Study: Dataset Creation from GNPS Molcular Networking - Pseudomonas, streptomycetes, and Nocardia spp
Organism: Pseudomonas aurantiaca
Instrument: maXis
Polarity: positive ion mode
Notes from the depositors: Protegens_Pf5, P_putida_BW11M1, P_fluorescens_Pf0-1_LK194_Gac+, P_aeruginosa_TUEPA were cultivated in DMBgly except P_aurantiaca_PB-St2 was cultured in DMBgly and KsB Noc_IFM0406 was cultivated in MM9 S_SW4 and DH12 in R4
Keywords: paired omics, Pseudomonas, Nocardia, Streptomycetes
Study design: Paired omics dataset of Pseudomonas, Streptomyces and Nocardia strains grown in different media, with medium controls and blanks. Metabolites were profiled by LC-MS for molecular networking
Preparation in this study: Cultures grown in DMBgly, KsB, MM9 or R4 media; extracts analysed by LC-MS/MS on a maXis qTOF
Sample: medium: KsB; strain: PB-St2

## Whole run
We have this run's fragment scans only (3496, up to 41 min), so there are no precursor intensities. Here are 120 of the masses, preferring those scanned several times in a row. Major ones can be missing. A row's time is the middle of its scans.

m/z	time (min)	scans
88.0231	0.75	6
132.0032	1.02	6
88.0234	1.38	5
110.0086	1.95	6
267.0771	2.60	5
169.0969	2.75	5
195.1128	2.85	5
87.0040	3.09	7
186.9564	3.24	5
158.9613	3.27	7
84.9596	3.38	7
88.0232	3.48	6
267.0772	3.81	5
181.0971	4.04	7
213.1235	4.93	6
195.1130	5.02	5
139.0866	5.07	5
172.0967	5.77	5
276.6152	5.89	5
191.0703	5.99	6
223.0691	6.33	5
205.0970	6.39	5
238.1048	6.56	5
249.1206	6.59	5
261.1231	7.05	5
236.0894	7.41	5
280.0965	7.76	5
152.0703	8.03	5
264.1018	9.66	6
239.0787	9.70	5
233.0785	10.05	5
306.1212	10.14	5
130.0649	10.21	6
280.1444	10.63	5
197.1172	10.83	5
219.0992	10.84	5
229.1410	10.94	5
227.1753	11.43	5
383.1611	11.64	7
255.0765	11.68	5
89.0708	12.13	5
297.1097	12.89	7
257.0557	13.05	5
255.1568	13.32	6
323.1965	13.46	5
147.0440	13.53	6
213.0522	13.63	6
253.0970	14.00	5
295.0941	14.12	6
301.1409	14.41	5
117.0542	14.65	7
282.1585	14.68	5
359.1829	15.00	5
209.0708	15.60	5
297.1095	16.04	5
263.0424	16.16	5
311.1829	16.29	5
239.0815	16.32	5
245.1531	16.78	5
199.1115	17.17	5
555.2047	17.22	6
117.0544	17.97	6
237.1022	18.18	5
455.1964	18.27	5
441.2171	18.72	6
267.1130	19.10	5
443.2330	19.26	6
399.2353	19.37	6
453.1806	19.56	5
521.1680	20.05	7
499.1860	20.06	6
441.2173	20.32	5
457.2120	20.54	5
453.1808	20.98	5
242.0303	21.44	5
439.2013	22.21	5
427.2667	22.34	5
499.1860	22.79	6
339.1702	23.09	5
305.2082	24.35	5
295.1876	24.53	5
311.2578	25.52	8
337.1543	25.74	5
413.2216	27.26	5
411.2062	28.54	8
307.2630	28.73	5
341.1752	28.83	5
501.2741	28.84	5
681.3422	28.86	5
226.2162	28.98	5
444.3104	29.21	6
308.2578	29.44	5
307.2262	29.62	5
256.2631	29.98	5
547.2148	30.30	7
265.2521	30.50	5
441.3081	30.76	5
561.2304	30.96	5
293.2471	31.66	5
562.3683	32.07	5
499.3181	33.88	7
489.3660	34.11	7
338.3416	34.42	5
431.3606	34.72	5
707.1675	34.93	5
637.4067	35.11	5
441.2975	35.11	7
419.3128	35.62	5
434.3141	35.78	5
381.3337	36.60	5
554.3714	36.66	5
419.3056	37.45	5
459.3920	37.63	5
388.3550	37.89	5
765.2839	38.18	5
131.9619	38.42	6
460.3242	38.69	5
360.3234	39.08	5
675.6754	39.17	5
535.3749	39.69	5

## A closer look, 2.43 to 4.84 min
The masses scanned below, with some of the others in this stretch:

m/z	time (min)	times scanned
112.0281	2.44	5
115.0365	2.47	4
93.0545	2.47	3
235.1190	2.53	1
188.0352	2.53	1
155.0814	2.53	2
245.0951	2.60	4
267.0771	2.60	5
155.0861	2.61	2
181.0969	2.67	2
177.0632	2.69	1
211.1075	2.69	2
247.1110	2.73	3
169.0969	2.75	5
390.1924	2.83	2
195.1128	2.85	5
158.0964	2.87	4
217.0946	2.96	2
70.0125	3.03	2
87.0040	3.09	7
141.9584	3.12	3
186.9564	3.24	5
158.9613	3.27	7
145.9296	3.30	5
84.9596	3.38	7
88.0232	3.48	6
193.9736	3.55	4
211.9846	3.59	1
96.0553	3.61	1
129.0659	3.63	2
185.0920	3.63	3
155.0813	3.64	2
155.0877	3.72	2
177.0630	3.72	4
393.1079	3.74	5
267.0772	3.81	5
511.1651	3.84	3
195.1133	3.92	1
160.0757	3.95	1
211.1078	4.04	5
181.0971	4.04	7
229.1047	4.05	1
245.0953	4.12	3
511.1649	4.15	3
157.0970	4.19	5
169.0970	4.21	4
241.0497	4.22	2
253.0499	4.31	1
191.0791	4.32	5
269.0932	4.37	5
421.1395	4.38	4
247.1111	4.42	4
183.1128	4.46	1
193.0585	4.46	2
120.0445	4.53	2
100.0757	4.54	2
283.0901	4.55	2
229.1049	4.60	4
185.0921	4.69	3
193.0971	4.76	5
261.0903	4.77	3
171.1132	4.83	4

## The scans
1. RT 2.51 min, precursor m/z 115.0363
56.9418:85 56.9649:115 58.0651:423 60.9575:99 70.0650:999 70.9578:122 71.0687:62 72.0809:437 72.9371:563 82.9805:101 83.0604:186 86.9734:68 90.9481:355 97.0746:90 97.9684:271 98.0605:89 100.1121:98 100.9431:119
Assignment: No formula scored well. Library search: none.

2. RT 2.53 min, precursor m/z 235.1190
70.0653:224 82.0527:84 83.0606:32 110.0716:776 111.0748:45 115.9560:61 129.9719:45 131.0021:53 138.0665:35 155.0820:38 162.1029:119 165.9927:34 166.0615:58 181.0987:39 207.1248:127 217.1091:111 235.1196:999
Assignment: Ion formula C11H15N4O2+; adduct and structure open. Confidence 1.00. Class: Carboxylic acids and derivatives.
Peak formulas, by exact mass: 70.0653 C4H8N+ (C7H7N3O2 lost); 83.0606 C4H7N2+ (C7H8N2O2 lost); 110.0716 C5H8N3+ (C6H7NO2 lost); 138.0665 C6H8N3O+ (C5H7NO lost); 155.0820 C7H11N2O2+ (C4H4N2 lost); 162.1029 C9H12N3+ (C2H3NO2 lost); 166.0615 C7H8N3O2+ (C4H7N lost); 207.1248 C10H15N4O+ (CO lost); 217.1091 C11H13N4O+ (H2O lost); 235.1196 precursor

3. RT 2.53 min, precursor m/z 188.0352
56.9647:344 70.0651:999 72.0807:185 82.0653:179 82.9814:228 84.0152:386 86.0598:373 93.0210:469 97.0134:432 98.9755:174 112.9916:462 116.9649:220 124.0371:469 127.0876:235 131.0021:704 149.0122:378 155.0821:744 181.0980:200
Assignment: Best ion formula, uncertain: C5H11NNaO3S+. The call may need more than this one scan. Confidence 0.66.
Candidates for C5H11NO3S [M+Na]+, with the chance of each: Methionine sulfoxide, C[S+]([O-])CCC(N)C(=O)O, p=0.48; something else, p=0.52
Peak formulas, by exact mass: 70.0651 C4H8N+ (CH3NaO3S lost); 72.0807 C4H10N+ (CHNaO3S lost); 82.0653 C5H8N+; 86.0598 C4H8NO+ (CH3NaO2S lost); 124.0371 C4H7NNaO2+ (CH4OS lost)

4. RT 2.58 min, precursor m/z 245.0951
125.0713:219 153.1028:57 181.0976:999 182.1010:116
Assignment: Likely formula C10H16N2O3S ([M+H]+, ion C10H17N2O3S+). Confidence 1.00. Class: Carboxylic acids and derivatives.
Candidates for C10H16N2O3S [M+H]+, with the chance of each: Cyclo(L-Pro-OMet), C[S+]([O-])CCC1NC(=O)C2CCCN2C1=O, p=0.37; something else, p=0.63
Peak formulas, by exact mass: 125.0713 C6H9N2O+ (C4H8O2S lost); 153.1028 C8H13N2O+ (C2H4O2S lost); 181.0976 C9H13N2O2+ (CH4OS lost)

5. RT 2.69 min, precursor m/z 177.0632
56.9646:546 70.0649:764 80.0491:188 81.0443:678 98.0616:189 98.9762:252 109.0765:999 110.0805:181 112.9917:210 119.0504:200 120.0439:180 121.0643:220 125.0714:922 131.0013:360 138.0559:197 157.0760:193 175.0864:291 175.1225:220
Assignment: Best ion formula, uncertain: C7H10N2NaO2+. This ion alone may not settle the call.

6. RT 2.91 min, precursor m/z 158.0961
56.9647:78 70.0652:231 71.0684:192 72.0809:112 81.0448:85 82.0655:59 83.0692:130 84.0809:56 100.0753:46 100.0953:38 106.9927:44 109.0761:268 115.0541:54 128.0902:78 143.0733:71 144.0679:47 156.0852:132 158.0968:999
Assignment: Likely formula C11H11N ([M+H]+, ion C11H12N+).

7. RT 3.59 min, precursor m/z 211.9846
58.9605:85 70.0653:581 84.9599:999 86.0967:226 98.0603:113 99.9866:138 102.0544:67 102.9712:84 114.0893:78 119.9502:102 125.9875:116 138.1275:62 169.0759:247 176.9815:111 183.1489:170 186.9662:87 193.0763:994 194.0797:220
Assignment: No formula scored well. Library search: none.

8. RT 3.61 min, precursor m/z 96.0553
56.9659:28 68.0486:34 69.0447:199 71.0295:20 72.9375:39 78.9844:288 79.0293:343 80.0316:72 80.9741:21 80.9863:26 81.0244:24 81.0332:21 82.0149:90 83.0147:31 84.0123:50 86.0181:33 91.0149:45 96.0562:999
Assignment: Best ion formula, uncertain: C4H6N3+.

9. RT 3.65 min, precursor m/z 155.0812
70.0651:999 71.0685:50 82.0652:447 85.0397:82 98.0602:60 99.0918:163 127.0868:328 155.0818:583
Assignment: [M+H]+ of C7H10N2O2; probably Cyclo-prolylglycine, O=C1NCC(=O)N2CCCC12 or a near isomer. Confidence 0.74. Class: Carboxylic acids and derivatives.
Candidates for C7H10N2O2 [M+H]+, with the chance of each: Cyclo-prolylglycine, O=C1NCC(=O)N2CCCC12, p=0.45; something else, p=0.55
Peak formulas, by exact mass: 70.0651 C4H8N+ (C3H3NO2 lost); 82.0652 C5H8N+ (C2H3NO2 lost); 85.0397 C3H5N2O+ (C4H6O lost); 98.0602 C5H8NO+ (C2H3NO lost); 99.0918 C5H11N2+ (C2O2 lost); 127.0868 C6H11N2O+ (CO lost); 155.0818 precursor

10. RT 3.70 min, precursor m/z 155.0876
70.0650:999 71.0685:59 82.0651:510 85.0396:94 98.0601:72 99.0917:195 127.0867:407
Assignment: No formula scored well. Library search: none.

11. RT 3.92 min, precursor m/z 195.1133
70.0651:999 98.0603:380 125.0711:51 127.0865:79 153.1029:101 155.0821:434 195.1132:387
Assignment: Likely formula C10H14N2O2 ([M+H]+, ion C10H15N2O2+). Confidence 0.80.
Candidates for C10H14N2O2 [M+H]+, with the chance of each: O=C1C2CCCN2C(=O)C2CCCN12, p=0.60; something else, p=0.40
Peak formulas, by exact mass: 70.0651 C4H8N+ (C6H7NO2 lost); 98.0603 C5H8NO+ (C5H7NO lost); 125.0711 C6H9N2O+ (C4H6O lost); 127.0865 C6H11N2O+ (C4H4O lost); 153.1029 C8H13N2O+ (C2H2O lost); 155.0821 C7H11N2O2+ (C3H4 lost); 195.1132 precursor

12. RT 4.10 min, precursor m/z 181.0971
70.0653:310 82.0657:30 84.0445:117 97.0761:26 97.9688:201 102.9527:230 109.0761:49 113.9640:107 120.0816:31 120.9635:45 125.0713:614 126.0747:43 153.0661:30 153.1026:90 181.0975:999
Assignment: Best ion formula, uncertain: C9H13N2O2+. Confidence 0.78.
Peak formulas, by exact mass: 70.0653 C4H8N+ (C5H5NO2 lost); 82.0657 C5H8N+ (C4H5NO2 lost); 84.0445 C4H6NO+ (C5H7NO lost); 97.0761 C5H9N2+ (C4H4O2 lost); 109.0761 C6H9N2+ (C3H4O2 lost); 120.0816 C8H10N+ (CH3NO2 lost); 125.0713 C6H9N2O+ (C3H4O lost); 153.0661 C7H9N2O2+ (C2H4 lost); 153.1026 C8H13N2O+ (CO lost); 181.0975 precursor

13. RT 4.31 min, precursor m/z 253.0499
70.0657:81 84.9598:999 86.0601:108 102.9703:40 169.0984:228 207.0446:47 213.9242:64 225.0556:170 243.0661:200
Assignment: Losses from the precursor: CO to 225.0556. Small ions: 86.0601 C4H8NO+, 70.0657 C4H8N+. No formula scored well. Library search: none.

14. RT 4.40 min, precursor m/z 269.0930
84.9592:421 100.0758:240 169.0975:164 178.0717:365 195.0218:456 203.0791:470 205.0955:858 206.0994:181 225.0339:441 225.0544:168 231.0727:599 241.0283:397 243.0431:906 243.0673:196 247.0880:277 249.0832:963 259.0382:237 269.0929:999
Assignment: Ion formula C10H18N2NaO3S+; adduct and structure open. This ion alone may not settle the call.

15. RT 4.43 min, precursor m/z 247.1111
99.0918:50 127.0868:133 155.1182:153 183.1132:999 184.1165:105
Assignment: Likely formula C10H18N2O3S ([M+H]+, ion C10H19N2O3S+). Confidence 0.99.
Peak formulas, by exact mass: 99.0918 C5H11N2+ (C5H8O3S lost); 127.0868 C6H11N2O+ (C4H8O2S lost); 155.1182 C8H15N2O+ (C2H4O2S lost); 183.1132 C9H15N2O2+ (CH4OS lost)

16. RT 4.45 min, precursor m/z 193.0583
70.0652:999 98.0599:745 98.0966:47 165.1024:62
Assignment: Best ion formula, uncertain: C7H10N2NaO3+. This ion alone may not settle the call. Confidence 0.70.
Peak formulas, by exact mass: 70.0652 C4H8N+ (C3H2NNaO3 lost); 98.0599 C5H8NO+ (C2H2NNaO2 lost)

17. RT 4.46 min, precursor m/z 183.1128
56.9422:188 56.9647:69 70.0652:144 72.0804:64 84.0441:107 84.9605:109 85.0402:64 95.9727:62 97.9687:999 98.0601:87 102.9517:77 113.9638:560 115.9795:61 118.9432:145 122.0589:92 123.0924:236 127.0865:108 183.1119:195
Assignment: Best ion formula, uncertain: C9H15N2O2+. The call may need more than this one scan. Some main peaks are unassigned, so the spectrum may be mixed.

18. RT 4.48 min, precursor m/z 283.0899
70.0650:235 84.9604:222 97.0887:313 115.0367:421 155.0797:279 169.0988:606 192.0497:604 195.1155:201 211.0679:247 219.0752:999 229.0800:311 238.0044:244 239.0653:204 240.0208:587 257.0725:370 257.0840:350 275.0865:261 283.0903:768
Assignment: Losses from the precursor: CH2O2 + H2O to 219.0752. Small ions: 70.0650 C4H8N+. No formula scored well. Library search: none.

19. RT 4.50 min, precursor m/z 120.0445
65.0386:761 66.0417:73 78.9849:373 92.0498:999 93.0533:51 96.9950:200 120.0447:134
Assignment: Ion formula C7H6NO+; adduct and structure open. Confidence 0.90.
Peak formulas, by exact mass: 65.0386 C5H5+ (C2HNO lost); 92.0498 C6H6N+ (CO lost); 120.0447 precursor

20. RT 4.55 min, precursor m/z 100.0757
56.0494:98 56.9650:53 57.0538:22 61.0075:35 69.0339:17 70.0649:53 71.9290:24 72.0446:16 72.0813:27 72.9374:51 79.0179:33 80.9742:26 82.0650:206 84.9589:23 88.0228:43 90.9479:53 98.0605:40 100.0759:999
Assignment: Ion formula C5H10NO+; adduct and structure open.

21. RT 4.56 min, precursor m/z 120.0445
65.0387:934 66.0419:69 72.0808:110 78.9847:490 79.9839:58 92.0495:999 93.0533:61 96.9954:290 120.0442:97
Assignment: Ion formula C7H6NO+; adduct and structure open. Confidence 0.90.
Peak formulas, by exact mass: 65.0387 C5H5+ (C2HNO lost); 92.0495 C6H6N+ (CO lost); 120.0442 precursor

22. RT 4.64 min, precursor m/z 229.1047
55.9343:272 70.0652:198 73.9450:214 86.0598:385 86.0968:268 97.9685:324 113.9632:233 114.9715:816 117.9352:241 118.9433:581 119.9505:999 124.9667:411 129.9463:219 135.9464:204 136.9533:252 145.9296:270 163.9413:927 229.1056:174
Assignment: Reads as inorganic or metal-containing ion. Confidence 0.80.

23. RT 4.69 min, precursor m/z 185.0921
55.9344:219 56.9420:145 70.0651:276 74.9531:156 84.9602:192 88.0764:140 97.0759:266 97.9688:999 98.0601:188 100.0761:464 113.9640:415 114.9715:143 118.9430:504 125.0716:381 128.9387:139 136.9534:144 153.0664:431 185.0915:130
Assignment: Ion formula C8H13N2O3+; adduct and structure open. A better scan would help confirm this. Some main peaks are unassigned, so the spectrum may be mixed.

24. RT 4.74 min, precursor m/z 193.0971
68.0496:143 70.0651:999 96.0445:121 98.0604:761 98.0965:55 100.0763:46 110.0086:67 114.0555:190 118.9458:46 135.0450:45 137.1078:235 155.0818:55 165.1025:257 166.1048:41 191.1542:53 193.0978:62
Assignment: Ion formula C10H13N2O2+; adduct and structure open. Confidence 0.99.
Candidates, with the chance of each: Cyclic-Pro-hyp, O=C1C2CC(O)CN2C(=O)C2CCCN12 as [M+H-H2O]+, p=0.11; O=C1C2CCCN2C(=O)C2C=CCN12 as [M+H]+ (in silico), p=0.10; something else, p=0.79
Peak formulas, by exact mass: 68.0496 C4H6N+ (C6H7NO2 lost); 70.0651 C4H8N+ (C6H5NO2 lost); 96.0445 C5H6NO+ (C5H7NO lost); 98.0604 C5H8NO+ (C5H5NO lost); 100.0763 C5H10NO+ (C5H3NO lost); 114.0555 C5H8NO2+ (C5H5N lost); 135.0450 C8H7O2+ (C2H6N2 lost); 137.1078 C8H13N2+ (C2O2 lost); 155.0818 C7H11N2O2+ (C3H2 lost); 165.1025 C9H13N2O+ (CO lost); 193.0978 precursor

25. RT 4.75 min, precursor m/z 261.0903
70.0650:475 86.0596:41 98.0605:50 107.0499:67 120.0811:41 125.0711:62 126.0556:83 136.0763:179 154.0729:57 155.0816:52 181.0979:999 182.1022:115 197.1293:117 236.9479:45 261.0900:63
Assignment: Likely formula C10H16N2O4S ([M+H]+, ion C10H17N2O4S+). Confidence 0.96.
Candidates for C10H16N2O4S [M+H]+, with the chance of each: CS(=O)(=O)CCC1NC(=O)C2CCCN2C1=O (in silico), p=0.19; something else, p=0.81
Peak formulas, by exact mass: 70.0650 C4H8N+ (C6H9NO4S lost); 86.0596 C4H8NO+ (C6H9NO3S lost); 98.0605 C5H8NO+ (C5H9NO3S lost); 107.0499 C7H7O+ (C3H10N2O3S lost); 120.0811 C8H10N+ (C2H7NO4S lost); 125.0711 C6H9N2O+ (C4H8O3S lost); 126.0556 C6H8NO2+ (C4H9NO2S lost); 136.0763 C8H10NO+ (C2H7NO3S lost); 155.0816 C7H11N2O2+ (C3H6O2S lost); 181.0979 C9H13N2O2+ (CH4O2S lost); 197.1293 C10H17N2O2+ (O2S lost); 261.0900 precursor

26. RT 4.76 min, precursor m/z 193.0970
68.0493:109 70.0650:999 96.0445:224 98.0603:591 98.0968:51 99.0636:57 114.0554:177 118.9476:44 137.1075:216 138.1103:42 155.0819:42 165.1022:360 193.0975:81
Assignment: Ion formula C10H13N2O2+; adduct and structure open. Confidence 0.99.
Candidates, with the chance of each: Cyclic-Pro-hyp, O=C1C2CC(O)CN2C(=O)C2CCCN12 as [M+H-H2O]+, p=0.11; O=C1C2CCCN2C(=O)C2C=CCN12 as [M+H]+ (in silico), p=0.10; something else, p=0.79
Peak formulas, by exact mass: 68.0493 C4H6N+ (C6H7NO2 lost); 70.0650 C4H8N+ (C6H5NO2 lost); 96.0445 C5H6NO+ (C5H7NO lost); 98.0603 C5H8NO+ (C5H5NO lost); 114.0554 C5H8NO2+ (C5H5N lost); 137.1075 C8H13N2+ (C2O2 lost); 155.0819 C7H11N2O2+ (C3H2 lost); 165.1022 C9H13N2O+ (CO lost); 193.0975 precursor

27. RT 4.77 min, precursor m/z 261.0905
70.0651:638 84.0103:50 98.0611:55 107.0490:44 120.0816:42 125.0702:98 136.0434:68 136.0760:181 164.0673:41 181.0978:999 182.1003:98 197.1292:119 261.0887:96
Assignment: Likely formula C10H16N2O4S ([M+H]+, ion C10H17N2O4S+). Confidence 0.96.
Candidates for C10H16N2O4S [M+H]+, with the chance of each: CS(=O)(=O)CCC1NC(=O)C2CCCN2C1=O (in silico), p=0.19; something else, p=0.81
Peak formulas, by exact mass: 70.0651 C4H8N+ (C6H9NO4S lost); 98.0611 C5H8NO+ (C5H9NO3S lost); 107.0490 C7H7O+ (C3H10N2O3S lost); 120.0816 C8H10N+ (C2H7NO4S lost); 136.0434 C4H10NO2S+ (C6H7NO2 lost); 136.0760 C8H10NO+ (C2H7NO3S lost); 181.0978 C9H13N2O2+ (CH4O2S lost); 197.1292 C10H17N2O2+ (O2S lost); 261.0887 precursor

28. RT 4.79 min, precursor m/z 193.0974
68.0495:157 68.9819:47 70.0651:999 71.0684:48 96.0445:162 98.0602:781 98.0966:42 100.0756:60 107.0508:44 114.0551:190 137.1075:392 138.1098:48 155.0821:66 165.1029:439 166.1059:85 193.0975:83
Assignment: Ion formula C10H13N2O2+; adduct and structure open. Confidence 0.99.
Candidates, with the chance of each: Cyclic-Pro-hyp, O=C1C2CC(O)CN2C(=O)C2CCCN12 as [M+H-H2O]+, p=0.11; O=C1C2CCCN2C(=O)C2C=CCN12 as [M+H]+ (in silico), p=0.10; something else, p=0.79
Peak formulas, by exact mass: 68.0495 C4H6N+ (C6H7NO2 lost); 70.0651 C4H8N+ (C6H5NO2 lost); 96.0445 C5H6NO+ (C5H7NO lost); 98.0602 C5H8NO+ (C5H5NO lost); 100.0756 C5H10NO+ (C5H3NO lost); 114.0551 C5H8NO2+ (C5H5N lost); 137.1075 C8H13N2+ (C2O2 lost); 155.0821 C7H11N2O2+ (C3H2 lost); 165.1029 C9H13N2O+ (CO lost); 193.0975 precursor

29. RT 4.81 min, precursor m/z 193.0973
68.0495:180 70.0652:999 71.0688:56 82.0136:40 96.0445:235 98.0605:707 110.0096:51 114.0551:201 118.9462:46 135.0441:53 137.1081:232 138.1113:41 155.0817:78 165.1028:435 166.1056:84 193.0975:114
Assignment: Ion formula C10H13N2O2+; adduct and structure open. Confidence 0.99.
Candidates, with the chance of each: Cyclic-Pro-hyp, O=C1C2CC(O)CN2C(=O)C2CCCN12 as [M+H-H2O]+, p=0.11; O=C1C2CCCN2C(=O)C2C=CCN12 as [M+H]+ (in silico), p=0.10; something else, p=0.79
Peak formulas, by exact mass: 68.0495 C4H6N+ (C6H7NO2 lost); 70.0652 C4H8N+ (C6H5NO2 lost); 96.0445 C5H6NO+ (C5H7NO lost); 98.0605 C5H8NO+ (C5H5NO lost); 114.0551 C5H8NO2+ (C5H5N lost); 135.0441 C8H7O2+ (C2H6N2 lost); 137.1081 C8H13N2+ (C2O2 lost); 155.0817 C7H11N2O2+ (C3H2 lost); 165.1028 C9H13N2O+ (CO lost); 193.0975 precursor

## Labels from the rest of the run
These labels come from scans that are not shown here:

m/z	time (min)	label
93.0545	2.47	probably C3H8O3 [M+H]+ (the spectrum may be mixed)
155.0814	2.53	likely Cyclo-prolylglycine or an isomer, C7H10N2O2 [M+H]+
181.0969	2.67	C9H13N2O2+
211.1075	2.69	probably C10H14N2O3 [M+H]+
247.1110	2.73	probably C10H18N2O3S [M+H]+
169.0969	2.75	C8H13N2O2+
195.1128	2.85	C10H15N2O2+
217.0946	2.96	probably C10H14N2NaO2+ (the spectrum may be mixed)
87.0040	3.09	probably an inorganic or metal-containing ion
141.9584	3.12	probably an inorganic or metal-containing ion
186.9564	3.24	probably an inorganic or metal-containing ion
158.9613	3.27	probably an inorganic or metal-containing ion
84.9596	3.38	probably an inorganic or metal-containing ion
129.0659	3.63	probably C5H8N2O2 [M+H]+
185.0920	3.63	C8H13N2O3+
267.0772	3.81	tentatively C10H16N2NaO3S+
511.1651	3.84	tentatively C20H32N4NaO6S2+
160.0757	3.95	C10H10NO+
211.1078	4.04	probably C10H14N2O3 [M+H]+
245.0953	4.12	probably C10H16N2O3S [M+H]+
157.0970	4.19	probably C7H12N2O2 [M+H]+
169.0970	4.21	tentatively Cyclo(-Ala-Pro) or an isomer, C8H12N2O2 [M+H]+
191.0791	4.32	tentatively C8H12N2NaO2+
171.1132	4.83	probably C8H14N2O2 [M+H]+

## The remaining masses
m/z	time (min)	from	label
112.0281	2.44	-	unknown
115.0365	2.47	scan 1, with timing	probably [M+Na]+ of the molecule that gives 93.0545 (C3H8O3)
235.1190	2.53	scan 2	C11H15N4O2+
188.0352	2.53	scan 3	tentatively C5H11NNaO3S+
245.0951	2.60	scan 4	probably C10H16N2O3S [M+H]+
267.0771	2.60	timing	probably [M+Na]+ of the molecule that gives 245.0951 (C10H16N2O3S)
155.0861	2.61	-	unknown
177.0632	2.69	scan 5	tentatively C7H10N2NaO2+
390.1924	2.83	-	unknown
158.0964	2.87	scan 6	probably C11H11N [M+H]+
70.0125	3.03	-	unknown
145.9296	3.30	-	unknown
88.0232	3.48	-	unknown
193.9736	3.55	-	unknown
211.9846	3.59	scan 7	unknown
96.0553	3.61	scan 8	tentatively C4H6N3+
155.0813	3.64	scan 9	likely Cyclo-prolylglycine or an isomer, C7H10N2O2 [M+H]+
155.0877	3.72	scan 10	unknown
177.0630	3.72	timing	probably [M+Na]+ of the molecule that gives 155.0813 (likely Cyclo-prolylglycine or an isomer)
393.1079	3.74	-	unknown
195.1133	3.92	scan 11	probably C10H14N2O2 [M+H]+
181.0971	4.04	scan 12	tentatively C9H13N2O2+
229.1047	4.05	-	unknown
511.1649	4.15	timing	probably [2M+Na]+ of the molecule that gives 245.0953 (C10H16N2O3S)
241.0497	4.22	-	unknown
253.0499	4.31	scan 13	unknown
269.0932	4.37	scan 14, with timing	probably [M+Na]+ of the molecule that gives 247.1111 (C10H18N2O3S)
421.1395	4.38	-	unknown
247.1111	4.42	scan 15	probably C10H18N2O3S [M+H]+
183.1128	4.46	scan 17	tentatively C9H15N2O2+ (the spectrum may be mixed)
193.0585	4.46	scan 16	tentatively C7H10N2NaO3+
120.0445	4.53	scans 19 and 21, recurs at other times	C7H6NO+ (perhaps background, or a peak's tail)
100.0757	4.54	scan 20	probably C5H10NO+
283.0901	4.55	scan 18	unknown
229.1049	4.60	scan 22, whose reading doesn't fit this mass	unknown
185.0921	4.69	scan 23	probably C8H13N2O3+ (the spectrum may be mixed)
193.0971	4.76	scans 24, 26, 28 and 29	C10H13N2O2+
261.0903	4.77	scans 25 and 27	probably C10H16N2O4S [M+H]+

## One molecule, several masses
- At 2.47 min, 2 masses probably come from one molecule, C3H8O3: 93.0545 [M+H]+ and 115.0365 [M+Na]+.
- At 2.60 min, 2 masses probably come from one molecule, C10H16N2O3S: 245.0951 [M+H]+ and 267.0771 [M+Na]+.
- At 3.64 min, 2 masses probably come from one molecule, likely Cyclo-prolylglycine or an isomer (C7H10N2O2): 155.0813 [M+H]+ and 177.0630 [M+Na]+.
- At 4.12 min, 2 masses probably come from one molecule, C10H16N2O3S: 245.0953 [M+H]+ and 511.1649 [2M+Na]+.
- At 4.42 min, 2 masses probably come from one molecule, C10H18N2O3S: 247.1111 [M+H]+ and 269.0932 [M+Na]+.